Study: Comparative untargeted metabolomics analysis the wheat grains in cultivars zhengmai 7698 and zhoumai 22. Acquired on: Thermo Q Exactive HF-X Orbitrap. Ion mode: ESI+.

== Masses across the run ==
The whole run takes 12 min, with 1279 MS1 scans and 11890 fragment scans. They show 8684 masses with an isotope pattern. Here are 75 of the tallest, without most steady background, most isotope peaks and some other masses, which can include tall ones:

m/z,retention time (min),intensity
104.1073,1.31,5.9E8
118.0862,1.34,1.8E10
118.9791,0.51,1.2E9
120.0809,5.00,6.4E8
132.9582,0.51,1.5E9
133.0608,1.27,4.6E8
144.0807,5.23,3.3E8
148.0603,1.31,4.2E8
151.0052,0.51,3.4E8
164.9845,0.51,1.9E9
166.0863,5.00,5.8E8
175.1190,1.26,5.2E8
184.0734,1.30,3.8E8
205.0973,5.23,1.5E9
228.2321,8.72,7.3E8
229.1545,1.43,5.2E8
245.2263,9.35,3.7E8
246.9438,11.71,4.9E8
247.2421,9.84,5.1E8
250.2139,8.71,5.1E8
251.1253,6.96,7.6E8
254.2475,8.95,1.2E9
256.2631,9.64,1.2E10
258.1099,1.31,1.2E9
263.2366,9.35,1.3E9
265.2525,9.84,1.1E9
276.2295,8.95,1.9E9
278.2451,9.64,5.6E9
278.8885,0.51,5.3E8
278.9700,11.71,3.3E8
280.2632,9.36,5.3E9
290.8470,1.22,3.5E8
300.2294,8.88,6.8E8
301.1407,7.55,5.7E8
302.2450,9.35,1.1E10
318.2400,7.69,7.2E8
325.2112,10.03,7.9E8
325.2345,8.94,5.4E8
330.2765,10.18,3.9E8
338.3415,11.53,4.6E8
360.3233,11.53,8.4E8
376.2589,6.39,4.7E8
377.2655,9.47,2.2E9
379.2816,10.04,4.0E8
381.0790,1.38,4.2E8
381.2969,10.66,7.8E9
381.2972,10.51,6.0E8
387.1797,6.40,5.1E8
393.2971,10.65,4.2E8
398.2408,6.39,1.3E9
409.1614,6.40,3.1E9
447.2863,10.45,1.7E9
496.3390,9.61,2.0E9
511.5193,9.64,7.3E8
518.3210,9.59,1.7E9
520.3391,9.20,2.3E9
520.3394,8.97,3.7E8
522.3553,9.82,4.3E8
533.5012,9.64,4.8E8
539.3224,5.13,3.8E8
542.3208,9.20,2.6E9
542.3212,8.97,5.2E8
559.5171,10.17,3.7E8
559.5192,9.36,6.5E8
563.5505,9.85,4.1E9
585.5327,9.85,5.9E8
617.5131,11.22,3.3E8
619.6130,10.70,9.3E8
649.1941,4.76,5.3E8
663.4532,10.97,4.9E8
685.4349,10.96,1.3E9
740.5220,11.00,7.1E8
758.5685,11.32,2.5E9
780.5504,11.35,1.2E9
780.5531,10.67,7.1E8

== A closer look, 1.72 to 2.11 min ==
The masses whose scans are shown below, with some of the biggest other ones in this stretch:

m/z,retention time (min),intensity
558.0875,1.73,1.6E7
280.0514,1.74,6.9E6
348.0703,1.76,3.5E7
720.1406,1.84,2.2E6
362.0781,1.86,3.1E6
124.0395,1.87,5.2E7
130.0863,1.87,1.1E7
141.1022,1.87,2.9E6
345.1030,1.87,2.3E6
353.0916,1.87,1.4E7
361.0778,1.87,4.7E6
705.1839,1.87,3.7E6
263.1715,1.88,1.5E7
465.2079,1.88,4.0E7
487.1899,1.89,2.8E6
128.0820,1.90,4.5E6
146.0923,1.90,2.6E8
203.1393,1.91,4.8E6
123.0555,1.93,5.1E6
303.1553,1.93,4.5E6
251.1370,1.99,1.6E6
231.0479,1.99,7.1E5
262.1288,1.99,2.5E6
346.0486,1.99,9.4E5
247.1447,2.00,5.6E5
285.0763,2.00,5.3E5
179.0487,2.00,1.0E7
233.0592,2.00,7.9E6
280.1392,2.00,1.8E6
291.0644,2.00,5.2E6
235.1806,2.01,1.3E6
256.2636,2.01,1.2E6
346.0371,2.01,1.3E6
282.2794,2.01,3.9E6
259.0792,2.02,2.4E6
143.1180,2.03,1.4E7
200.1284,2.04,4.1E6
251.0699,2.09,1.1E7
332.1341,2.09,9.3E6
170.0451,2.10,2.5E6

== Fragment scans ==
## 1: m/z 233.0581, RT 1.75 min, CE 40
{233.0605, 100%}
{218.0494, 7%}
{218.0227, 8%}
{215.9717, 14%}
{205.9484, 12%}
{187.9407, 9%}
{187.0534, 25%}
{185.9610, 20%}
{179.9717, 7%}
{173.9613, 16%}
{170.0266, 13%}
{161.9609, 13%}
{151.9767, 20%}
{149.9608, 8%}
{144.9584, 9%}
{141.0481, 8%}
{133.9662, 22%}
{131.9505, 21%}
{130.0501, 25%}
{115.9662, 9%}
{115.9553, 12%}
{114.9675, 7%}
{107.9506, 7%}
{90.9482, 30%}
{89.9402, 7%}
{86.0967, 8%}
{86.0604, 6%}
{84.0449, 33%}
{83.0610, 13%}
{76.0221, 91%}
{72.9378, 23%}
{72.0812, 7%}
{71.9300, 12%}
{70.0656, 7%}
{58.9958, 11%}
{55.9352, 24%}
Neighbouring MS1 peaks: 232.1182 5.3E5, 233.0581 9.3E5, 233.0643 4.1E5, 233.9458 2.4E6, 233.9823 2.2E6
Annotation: Tentative composition C8H13N2O4S+. The call may need more than this one scan. The spectrum may be mixed.
Peak assignments:
233.0605 = C8H13N2O4S+ precursor
187.0534 = C7H11N2O2S+ (loss of CH2O2)
170.0266 = C7H8NO2S+ (loss of CH5NO2)
144.9584 = C4HO4S+ (loss of C4H12N2)
141.0481 = C6H9N2S+ (loss of C2H4O4)
130.0501 = C5H8NO3+ (loss of C3H5NOS)
86.0967 = C5H12N+ (loss of C3HNO4S)
86.0604 = C4H8NO+ (loss of C4H5NO3S)
84.0449 = C4H6NO+ (loss of C4H7NO3S)
83.0610 = C4H7N2+ (loss of C4H6O4S)
76.0221 = C2H6NS+ (loss of C6H7NO4)
72.0812 = C4H10N+ (loss of C4H3NO4S)
70.0656 = C4H8N+ (loss of C4H5NO4S)
58.9958 = C2H3S+ (loss of C6H10N2O4)

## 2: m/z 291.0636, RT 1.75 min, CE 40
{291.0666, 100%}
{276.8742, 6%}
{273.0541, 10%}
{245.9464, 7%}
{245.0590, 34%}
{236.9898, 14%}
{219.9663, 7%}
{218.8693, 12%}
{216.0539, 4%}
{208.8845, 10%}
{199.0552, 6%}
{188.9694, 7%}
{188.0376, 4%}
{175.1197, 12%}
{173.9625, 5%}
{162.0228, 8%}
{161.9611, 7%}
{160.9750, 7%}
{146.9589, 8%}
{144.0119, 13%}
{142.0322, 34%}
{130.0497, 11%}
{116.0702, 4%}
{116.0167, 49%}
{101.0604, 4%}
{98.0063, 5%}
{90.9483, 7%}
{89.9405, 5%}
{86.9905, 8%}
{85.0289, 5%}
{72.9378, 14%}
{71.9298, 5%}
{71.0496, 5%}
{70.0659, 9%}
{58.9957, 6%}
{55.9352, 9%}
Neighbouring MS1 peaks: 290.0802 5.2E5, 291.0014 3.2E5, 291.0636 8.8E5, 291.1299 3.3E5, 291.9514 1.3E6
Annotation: Tentative composition C10H15N2O6S+. The spectrum may be mixed.
Peak assignments:
291.0666 = C10H15N2O6S+ precursor
273.0541 = C10H13N2O5S+ (loss of H2O)
245.0590 = C9H13N2O4S+ (loss of CH2O2)
188.0376 = C7H10NO3S+ (loss of C3H5NO3)
162.0228 = C5H8NO3S+ (loss of C5H7NO3)
144.0119 = C5H6NO2S+ (loss of C5H9NO4)
142.0322 = C6H8NOS+ (loss of C4H7NO5)
130.0497 = C5H8NO3+ (loss of C5H7NO3S)
116.0702 = C5H10NO2+ (loss of C5H5NO4S)
116.0167 = C4H6NOS+ (loss of C6H9NO5)
101.0604 = C5H9O2+ (loss of C5H6N2O4S)
98.0063 = C4H4NS+ (loss of C6H11NO6)
86.9905 = C3H3OS+
85.0289 = C4H5O2+
71.0496 = C4H7O+
70.0659 = C4H8N+
58.9957 = C2H3S+
Chance of each structure for C10H16N2O7S [M+H-H2O]+:
O=C(O)CCC(NC(CS)C(=O)NCC(=O)O)C(=O)O (in silico), p=0.18
other, p=0.82

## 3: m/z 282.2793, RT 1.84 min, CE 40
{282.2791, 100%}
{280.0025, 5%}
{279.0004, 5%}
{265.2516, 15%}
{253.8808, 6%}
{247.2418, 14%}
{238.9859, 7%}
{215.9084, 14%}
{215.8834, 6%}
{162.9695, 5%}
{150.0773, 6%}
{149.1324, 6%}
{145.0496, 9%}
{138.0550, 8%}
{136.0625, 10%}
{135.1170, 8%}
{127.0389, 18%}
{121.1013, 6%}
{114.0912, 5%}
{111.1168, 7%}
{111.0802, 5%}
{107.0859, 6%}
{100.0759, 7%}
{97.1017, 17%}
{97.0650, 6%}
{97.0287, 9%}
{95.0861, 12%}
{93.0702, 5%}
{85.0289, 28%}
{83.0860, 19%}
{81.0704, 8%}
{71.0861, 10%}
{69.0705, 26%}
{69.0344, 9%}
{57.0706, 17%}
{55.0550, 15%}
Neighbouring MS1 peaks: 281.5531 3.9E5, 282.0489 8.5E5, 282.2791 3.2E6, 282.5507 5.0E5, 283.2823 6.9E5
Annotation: Precursor loses H2O + NH3 to 247.2418. Small ions: 111.1168 C8H15+, 100.0759 C5H10NO+, 97.1017 C7H13+, 97.0650 C6H9O+, 95.0861 C7H11+, 83.0860 C6H11+, 81.0704 C6H9+, 71.0861 C5H11+, 69.0705 C5H9+, 69.0344 C4H5O+, 57.0706 C4H9+, 55.0550 C4H7+. Formula: undetermined. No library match.

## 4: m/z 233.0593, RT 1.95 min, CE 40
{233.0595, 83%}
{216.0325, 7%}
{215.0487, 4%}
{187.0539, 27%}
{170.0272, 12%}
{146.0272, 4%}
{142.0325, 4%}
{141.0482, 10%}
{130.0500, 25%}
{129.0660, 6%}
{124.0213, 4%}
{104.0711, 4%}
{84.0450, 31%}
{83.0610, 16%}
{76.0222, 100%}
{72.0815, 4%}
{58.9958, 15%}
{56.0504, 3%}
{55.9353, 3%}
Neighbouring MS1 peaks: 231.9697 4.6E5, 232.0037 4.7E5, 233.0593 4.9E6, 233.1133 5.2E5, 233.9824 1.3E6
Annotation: Ion formula C8H13N2O4S+; adduct and structure open. Likely class: Carboxylic acids and derivatives.
Peak assignments:
233.0595 = C8H13N2O4S+ precursor
216.0325 = C8H10NO4S+ (loss of NH3)
187.0539 = C7H11N2O2S+ (loss of CH2O2)
170.0272 = C7H8NO2S+ (loss of CH5NO2)
146.0272 = C5H8NO2S+ (loss of C3H5NO2)
141.0482 = C6H9N2S+ (loss of C2H4O4)
130.0500 = C5H8NO3+ (loss of C3H5NOS)
129.0660 = C5H9N2O2+ (loss of C3H4O2S)
124.0213 = C6H6NS+ (loss of C2H7NO4)
104.0711 = C4H10NO2+ (loss of C4H3NO2S)
84.0450 = C4H6NO+ (loss of C4H7NO3S)
83.0610 = C4H7N2+ (loss of C4H6O4S)
76.0222 = C2H6NS+ (loss of C6H7NO4)
72.0815 = C4H10N+ (loss of C4H3NO4S)
58.9958 = C2H3S+ (loss of C6H10N2O4)

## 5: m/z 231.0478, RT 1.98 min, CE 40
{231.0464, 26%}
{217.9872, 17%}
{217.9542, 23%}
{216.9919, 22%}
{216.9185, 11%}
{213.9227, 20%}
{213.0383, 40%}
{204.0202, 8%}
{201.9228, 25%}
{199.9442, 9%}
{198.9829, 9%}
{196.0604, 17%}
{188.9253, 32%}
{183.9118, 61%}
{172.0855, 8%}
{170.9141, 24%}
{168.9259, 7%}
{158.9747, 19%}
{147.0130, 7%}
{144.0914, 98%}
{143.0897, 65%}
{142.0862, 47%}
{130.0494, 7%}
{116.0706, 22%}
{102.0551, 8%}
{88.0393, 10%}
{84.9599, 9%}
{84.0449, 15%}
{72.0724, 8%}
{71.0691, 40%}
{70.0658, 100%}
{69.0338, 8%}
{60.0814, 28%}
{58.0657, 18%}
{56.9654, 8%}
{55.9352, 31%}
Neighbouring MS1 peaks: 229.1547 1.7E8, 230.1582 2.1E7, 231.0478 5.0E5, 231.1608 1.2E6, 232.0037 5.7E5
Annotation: Precursor loses H2O to 213.0383. Small ions: 88.0393 C3H6NO2+, 84.0449 C4H6NO+, 69.0338 C4H5O+. Formula: undetermined. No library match. The spectrum may be mixed.

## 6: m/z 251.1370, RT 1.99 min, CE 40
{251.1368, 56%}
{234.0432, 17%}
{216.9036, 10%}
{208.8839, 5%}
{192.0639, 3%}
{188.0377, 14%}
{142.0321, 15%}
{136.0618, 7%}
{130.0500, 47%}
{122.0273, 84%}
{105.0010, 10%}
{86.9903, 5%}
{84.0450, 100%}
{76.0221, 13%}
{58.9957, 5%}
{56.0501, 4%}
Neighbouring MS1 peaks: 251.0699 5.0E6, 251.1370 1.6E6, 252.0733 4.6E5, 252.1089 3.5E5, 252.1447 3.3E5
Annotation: Ion formula C11H20N2NaO3+; adduct and structure open. Another ion of the same compound would help confirm this.
Peak assignments:
251.1368 = C11H20N2NaO3+ precursor
130.0500 = C5H8NO3+ (loss of C6H12NNa)
84.0450 = C4H6NO+ (loss of C7H14NNaO2)

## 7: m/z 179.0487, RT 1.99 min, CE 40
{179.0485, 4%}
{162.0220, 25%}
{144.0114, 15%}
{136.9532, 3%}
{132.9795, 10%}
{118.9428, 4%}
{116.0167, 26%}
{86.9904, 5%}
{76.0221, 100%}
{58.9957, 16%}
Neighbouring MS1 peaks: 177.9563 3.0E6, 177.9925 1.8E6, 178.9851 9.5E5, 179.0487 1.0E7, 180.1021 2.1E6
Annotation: Level 3: C5H10N2O3S | [M+H]+ | Cys-gly or isomer | N(CC(=O)O)=C(O)C(N)CS.
Peak assignments:
179.0485 = C5H11N2O3S+ precursor
162.0220 = C5H8NO3S+ (loss of NH3)
144.0114 = C5H6NO2S+ (loss of H2O + NH3)
116.0167 = C4H6NOS+ (loss of CH5NO2)
86.9904 = C3H3OS+ (loss of C2H8N2O2)
76.0221 = C2H6NS+ (loss of C3H5NO3)
58.9957 = C2H3S+ (loss of C3H8N2O3)

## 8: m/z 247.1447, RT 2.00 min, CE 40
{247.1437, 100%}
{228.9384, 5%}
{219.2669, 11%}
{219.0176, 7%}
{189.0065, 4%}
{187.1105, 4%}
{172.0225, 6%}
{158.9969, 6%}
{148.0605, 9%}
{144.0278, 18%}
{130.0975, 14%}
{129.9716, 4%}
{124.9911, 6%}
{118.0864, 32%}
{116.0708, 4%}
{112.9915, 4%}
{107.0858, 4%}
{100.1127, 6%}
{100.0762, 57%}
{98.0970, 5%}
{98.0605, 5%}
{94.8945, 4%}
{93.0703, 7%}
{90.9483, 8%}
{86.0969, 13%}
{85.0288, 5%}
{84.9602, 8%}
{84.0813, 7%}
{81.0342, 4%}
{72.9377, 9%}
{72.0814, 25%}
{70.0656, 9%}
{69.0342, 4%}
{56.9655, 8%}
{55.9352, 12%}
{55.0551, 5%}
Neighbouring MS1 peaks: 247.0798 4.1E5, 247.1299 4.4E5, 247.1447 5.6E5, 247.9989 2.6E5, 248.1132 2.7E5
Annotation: Small ions: 116.0708 C5H10NO2+, 107.0858 C8H11+, 100.1127 C6H14N+, 100.0762 C5H10NO+, 98.0970 C6H12N+, 98.0605 C5H8NO+, 93.0703 C7H9+, 86.0969 C5H12N+, 85.0288 C4H5O2+, 84.0813 C5H10N+, 81.0342 C5H5O+, 72.0814 C4H10N+, 70.0656 C4H8N+, 69.0342 C4H5O+, 55.0551 C4H7+. Often a marker: 86.0969 (leucine or isoleucine immonium), 70.0656 (proline immonium); isomers are possible. Ranked ion formulas (unconfirmed): C14H19N2O2+ 0.19. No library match. The spectrum may be mixed.

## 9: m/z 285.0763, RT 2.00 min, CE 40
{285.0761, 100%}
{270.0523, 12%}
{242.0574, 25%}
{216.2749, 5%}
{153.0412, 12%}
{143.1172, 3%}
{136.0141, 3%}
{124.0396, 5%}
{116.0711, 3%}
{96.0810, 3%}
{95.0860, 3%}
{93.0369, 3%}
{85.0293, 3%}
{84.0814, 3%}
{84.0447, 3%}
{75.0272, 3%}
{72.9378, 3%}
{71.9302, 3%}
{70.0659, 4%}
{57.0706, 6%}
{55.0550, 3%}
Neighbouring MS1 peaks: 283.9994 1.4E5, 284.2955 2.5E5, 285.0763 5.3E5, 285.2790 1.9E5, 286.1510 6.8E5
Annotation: Small ions: 124.0396 C6H6NO2+, 116.0711 C5H10NO2+, 96.0810 C6H10N+, 85.0293 C4H5O2+, 84.0814 C5H10N+, 84.0447 C4H6NO+, 70.0659 C4H8N+, 57.0706 C4H9+, 55.0550 C4H7+. Often a marker: 70.0659 (proline immonium); isomers are possible. Formula: undetermined. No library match.

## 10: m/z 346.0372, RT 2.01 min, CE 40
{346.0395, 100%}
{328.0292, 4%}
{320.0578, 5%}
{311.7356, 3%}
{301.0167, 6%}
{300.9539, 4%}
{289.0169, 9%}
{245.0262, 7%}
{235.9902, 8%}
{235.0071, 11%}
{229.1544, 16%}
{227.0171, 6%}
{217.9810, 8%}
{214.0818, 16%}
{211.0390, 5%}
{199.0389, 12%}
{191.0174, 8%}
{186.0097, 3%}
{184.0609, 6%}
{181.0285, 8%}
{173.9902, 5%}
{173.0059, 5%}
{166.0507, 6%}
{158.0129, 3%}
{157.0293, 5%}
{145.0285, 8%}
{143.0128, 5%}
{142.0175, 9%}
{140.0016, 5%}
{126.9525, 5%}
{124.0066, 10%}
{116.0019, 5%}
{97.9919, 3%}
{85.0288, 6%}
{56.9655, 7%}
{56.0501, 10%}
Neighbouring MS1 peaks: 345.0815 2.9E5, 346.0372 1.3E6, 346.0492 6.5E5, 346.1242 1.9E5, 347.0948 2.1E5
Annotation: Probably not a sample metabolite as such: calcium adduct ion, CaC10H16N3O6S+.

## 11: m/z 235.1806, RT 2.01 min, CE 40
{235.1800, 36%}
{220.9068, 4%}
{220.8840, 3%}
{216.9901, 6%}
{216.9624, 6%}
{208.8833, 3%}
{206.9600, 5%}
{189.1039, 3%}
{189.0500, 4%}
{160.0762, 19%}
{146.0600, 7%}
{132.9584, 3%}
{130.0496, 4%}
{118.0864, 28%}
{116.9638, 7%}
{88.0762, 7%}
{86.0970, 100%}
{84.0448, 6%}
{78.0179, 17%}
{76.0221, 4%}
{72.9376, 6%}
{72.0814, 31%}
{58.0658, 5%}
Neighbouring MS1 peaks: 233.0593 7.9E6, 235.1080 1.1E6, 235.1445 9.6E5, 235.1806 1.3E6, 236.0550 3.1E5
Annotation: Likely formula C14H22N2O ([M+H]+, ion C14H23N2O+). Likely class: Carboxylic acids and derivatives. The spectrum may be mixed.
Peak assignments:
235.1800 = C14H23N2O+ precursor
88.0762 = C4H10NO+ (loss of C10H13N)
86.0970 = C5H12N+ (loss of C9H11NO)
84.0448 = C4H6NO+ (loss of C10H17N)
72.0814 = C4H10N+ (loss of C10H13NO)
58.0658 = C3H8N+ (loss of C11H15NO)

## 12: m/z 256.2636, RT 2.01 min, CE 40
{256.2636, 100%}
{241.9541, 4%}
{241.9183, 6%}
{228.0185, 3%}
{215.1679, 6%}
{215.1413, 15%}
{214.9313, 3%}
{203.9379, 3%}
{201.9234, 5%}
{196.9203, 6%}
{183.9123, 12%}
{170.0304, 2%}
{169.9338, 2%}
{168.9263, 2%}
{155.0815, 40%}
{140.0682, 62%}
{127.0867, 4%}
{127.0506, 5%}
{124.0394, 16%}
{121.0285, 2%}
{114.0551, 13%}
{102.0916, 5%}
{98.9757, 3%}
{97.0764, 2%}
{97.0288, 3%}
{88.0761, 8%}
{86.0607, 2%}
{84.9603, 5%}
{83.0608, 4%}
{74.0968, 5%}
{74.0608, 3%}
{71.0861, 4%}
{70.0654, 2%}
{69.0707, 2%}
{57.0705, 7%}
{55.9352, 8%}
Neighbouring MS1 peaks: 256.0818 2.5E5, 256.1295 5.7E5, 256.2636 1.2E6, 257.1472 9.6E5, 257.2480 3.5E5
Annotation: Tentative composition C16H34NO+. The call may need more than this one scan. Some main peaks are unassigned, so the spectrum may be mixed.

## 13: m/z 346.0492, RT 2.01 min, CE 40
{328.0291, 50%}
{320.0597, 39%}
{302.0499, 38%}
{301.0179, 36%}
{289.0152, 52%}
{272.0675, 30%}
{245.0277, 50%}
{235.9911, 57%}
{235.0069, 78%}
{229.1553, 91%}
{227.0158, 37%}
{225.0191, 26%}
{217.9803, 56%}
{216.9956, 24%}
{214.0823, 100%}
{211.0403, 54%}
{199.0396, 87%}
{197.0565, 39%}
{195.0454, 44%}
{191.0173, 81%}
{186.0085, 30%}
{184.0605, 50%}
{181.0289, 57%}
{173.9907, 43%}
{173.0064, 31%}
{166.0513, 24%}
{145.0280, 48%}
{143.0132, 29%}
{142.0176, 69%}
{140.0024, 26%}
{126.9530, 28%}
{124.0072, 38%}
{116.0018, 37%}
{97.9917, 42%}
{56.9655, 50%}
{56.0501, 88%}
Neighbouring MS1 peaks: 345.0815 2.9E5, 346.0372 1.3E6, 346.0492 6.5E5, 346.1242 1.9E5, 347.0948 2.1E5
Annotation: Small ions: 56.0501 C3H6N+. Formula: undetermined. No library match. The spectrum may be mixed.

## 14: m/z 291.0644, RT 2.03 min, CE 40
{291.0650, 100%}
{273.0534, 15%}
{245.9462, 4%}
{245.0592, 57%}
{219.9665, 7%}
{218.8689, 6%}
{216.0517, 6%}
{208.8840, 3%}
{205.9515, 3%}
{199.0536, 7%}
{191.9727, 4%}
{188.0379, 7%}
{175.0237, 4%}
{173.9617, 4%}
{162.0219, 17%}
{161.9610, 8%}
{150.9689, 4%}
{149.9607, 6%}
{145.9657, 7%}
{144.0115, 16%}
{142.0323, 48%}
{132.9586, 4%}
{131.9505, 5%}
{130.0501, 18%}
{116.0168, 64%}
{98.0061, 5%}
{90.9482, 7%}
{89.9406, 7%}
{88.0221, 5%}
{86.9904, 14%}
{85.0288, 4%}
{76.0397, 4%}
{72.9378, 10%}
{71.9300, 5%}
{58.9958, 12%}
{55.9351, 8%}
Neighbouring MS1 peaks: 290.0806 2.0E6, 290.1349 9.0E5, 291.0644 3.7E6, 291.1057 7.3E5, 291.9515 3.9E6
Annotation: Tentative composition C10H15N2O6S+.
Peak assignments:
291.0650 = C10H15N2O6S+ precursor
245.0592 = C9H13N2O4S+ (loss of CH2O2)
216.0517 = C8H10NO6+ (loss of C2H5NS)
199.0536 = C8H11N2O2S+ (loss of C2H4O4)
188.0379 = C7H10NO3S+ (loss of C3H5NO3)
175.0237 = C6H7O6+ (loss of C4H8N2S)
162.0219 = C5H8NO3S+ (loss of C5H7NO3)
144.0115 = C5H6NO2S+ (loss of C5H9NO4)
142.0323 = C6H8NOS+ (loss of C4H7NO5)
132.9586 = C3HO4S+ (loss of C7H14N2O2)
130.0501 = C5H8NO3+ (loss of C5H7NO3S)
116.0168 = C4H6NOS+ (loss of C6H9NO5)
98.0061 = C4H4NS+ (loss of C6H11NO6)
88.0221 = C3H6NS+
86.9904 = C3H3OS+
85.0288 = C4H5O2+
76.0397 = C2H6NO2+
58.9958 = C2H3S+
Chance of each structure for C10H16N2O7S [M+H-H2O]+:
O=C(O)CCC(NC(CS)C(=O)NCC(=O)O)C(=O)O (in silico), p=0.18
other, p=0.82

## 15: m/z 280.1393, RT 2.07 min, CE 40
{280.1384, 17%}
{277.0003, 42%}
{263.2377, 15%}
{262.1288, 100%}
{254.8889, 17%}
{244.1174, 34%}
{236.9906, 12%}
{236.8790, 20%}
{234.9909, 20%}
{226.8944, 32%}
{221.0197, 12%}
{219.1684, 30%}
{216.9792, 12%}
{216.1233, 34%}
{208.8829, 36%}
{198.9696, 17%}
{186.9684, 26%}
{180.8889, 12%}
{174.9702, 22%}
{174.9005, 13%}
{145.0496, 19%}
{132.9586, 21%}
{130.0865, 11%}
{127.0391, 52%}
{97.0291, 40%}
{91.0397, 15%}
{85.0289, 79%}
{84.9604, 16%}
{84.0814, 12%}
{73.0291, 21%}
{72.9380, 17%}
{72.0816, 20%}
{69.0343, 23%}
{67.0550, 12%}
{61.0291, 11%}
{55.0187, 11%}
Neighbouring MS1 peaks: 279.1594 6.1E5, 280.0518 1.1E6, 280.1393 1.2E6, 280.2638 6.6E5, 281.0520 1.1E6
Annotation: Likely formula C11H21NO7 ([M+H]+, ion C11H22NO7+). The spectrum may be mixed.
Peak assignments:
280.1384 = C11H22NO7+ precursor
262.1288 = C11H20NO6+ (loss of H2O)
216.1233 = C10H18NO4+ (loss of CH2O2 + H2O)
145.0496 = C6H9O4+ (loss of C5H13NO3)
130.0865 = C6H12NO2+ (loss of C5H10O5)
127.0391 = C6H7O3+
97.0291 = C5H5O2+
91.0397 = C3H7O3+ (loss of C8H15NO4)
85.0289 = C4H5O2+ (loss of C7H17NO5)
84.0814 = C5H10N+ (loss of C6H12O7)
73.0291 = C3H5O2+
72.0816 = C4H10N+
69.0343 = C4H5O+
67.0550 = C5H7+
61.0291 = C2H5O2+
55.0187 = C3H3O+

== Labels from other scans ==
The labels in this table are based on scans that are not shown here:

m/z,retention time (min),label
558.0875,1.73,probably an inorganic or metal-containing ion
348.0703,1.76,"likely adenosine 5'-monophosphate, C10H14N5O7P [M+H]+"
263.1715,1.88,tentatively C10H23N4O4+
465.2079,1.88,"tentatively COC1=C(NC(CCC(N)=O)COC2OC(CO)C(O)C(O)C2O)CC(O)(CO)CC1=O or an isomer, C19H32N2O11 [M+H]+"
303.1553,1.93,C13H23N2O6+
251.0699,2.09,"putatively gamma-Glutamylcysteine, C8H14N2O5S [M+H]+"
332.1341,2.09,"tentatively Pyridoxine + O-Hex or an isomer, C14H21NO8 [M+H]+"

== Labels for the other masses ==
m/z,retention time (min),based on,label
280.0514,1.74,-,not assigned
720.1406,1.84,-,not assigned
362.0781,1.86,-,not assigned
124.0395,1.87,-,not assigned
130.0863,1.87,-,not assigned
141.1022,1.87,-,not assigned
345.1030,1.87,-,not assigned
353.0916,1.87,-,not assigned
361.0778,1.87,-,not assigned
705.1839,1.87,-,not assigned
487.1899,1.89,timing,probably [M+Na]+ of the molecule that gives 465.2079 (C19H32N2O11)
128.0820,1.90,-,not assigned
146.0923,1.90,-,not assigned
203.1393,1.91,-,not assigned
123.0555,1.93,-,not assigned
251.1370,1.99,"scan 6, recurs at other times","probably C11H20N2NaO3+ (perhaps background, or a peak's tail)"
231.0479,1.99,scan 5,not assigned
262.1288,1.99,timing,probably [M+H-H2O]+ of the molecule that gives 280.1392 (C11H21NO7)
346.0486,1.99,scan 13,not assigned
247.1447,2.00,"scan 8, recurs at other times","not assigned (perhaps background, or a peak's tail)"
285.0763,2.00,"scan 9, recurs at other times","not assigned (perhaps background, or a peak's tail)"
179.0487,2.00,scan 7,"tentatively Cys-gly or an isomer, C5H10N2O3S [M+H]+"
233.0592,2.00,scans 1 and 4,tentatively C8H13N2O4S+ (the spectrum may be mixed)
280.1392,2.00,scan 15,probably C11H21NO7 [M+H]+ (the spectrum may be mixed)
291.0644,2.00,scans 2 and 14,tentatively C10H15N2O6S+ (the spectrum may be mixed)
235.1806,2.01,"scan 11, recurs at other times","probably C14H22N2O [M+H]+ (the spectrum may be mixed) (perhaps background, or a peak's tail)"
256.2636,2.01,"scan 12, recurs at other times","tentatively C16H34NO+ (the spectrum may be mixed) (perhaps background, or a peak's tail)"
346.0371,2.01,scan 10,probably a calcium adduct ion
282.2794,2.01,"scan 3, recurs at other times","not assigned (perhaps background, or a peak's tail)"
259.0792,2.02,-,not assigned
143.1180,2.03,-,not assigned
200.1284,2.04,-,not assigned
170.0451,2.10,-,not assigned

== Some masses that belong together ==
- At 1.88 min, 2 masses probably come from one molecule, tentatively COC1=C(NC(CCC(N)=O)COC2OC(CO)C(O)C(O)C2O)CC(O)(CO)CC1=O or an isomer (C19H32N2O11): 465.2079 [M+H]+ and 487.1899 [M+Na]+.
- At 2.00 min, 2 masses probably come from one molecule, C11H21NO7: 280.1392 [M+H]+ and 262.1288 [M+H-H2O]+.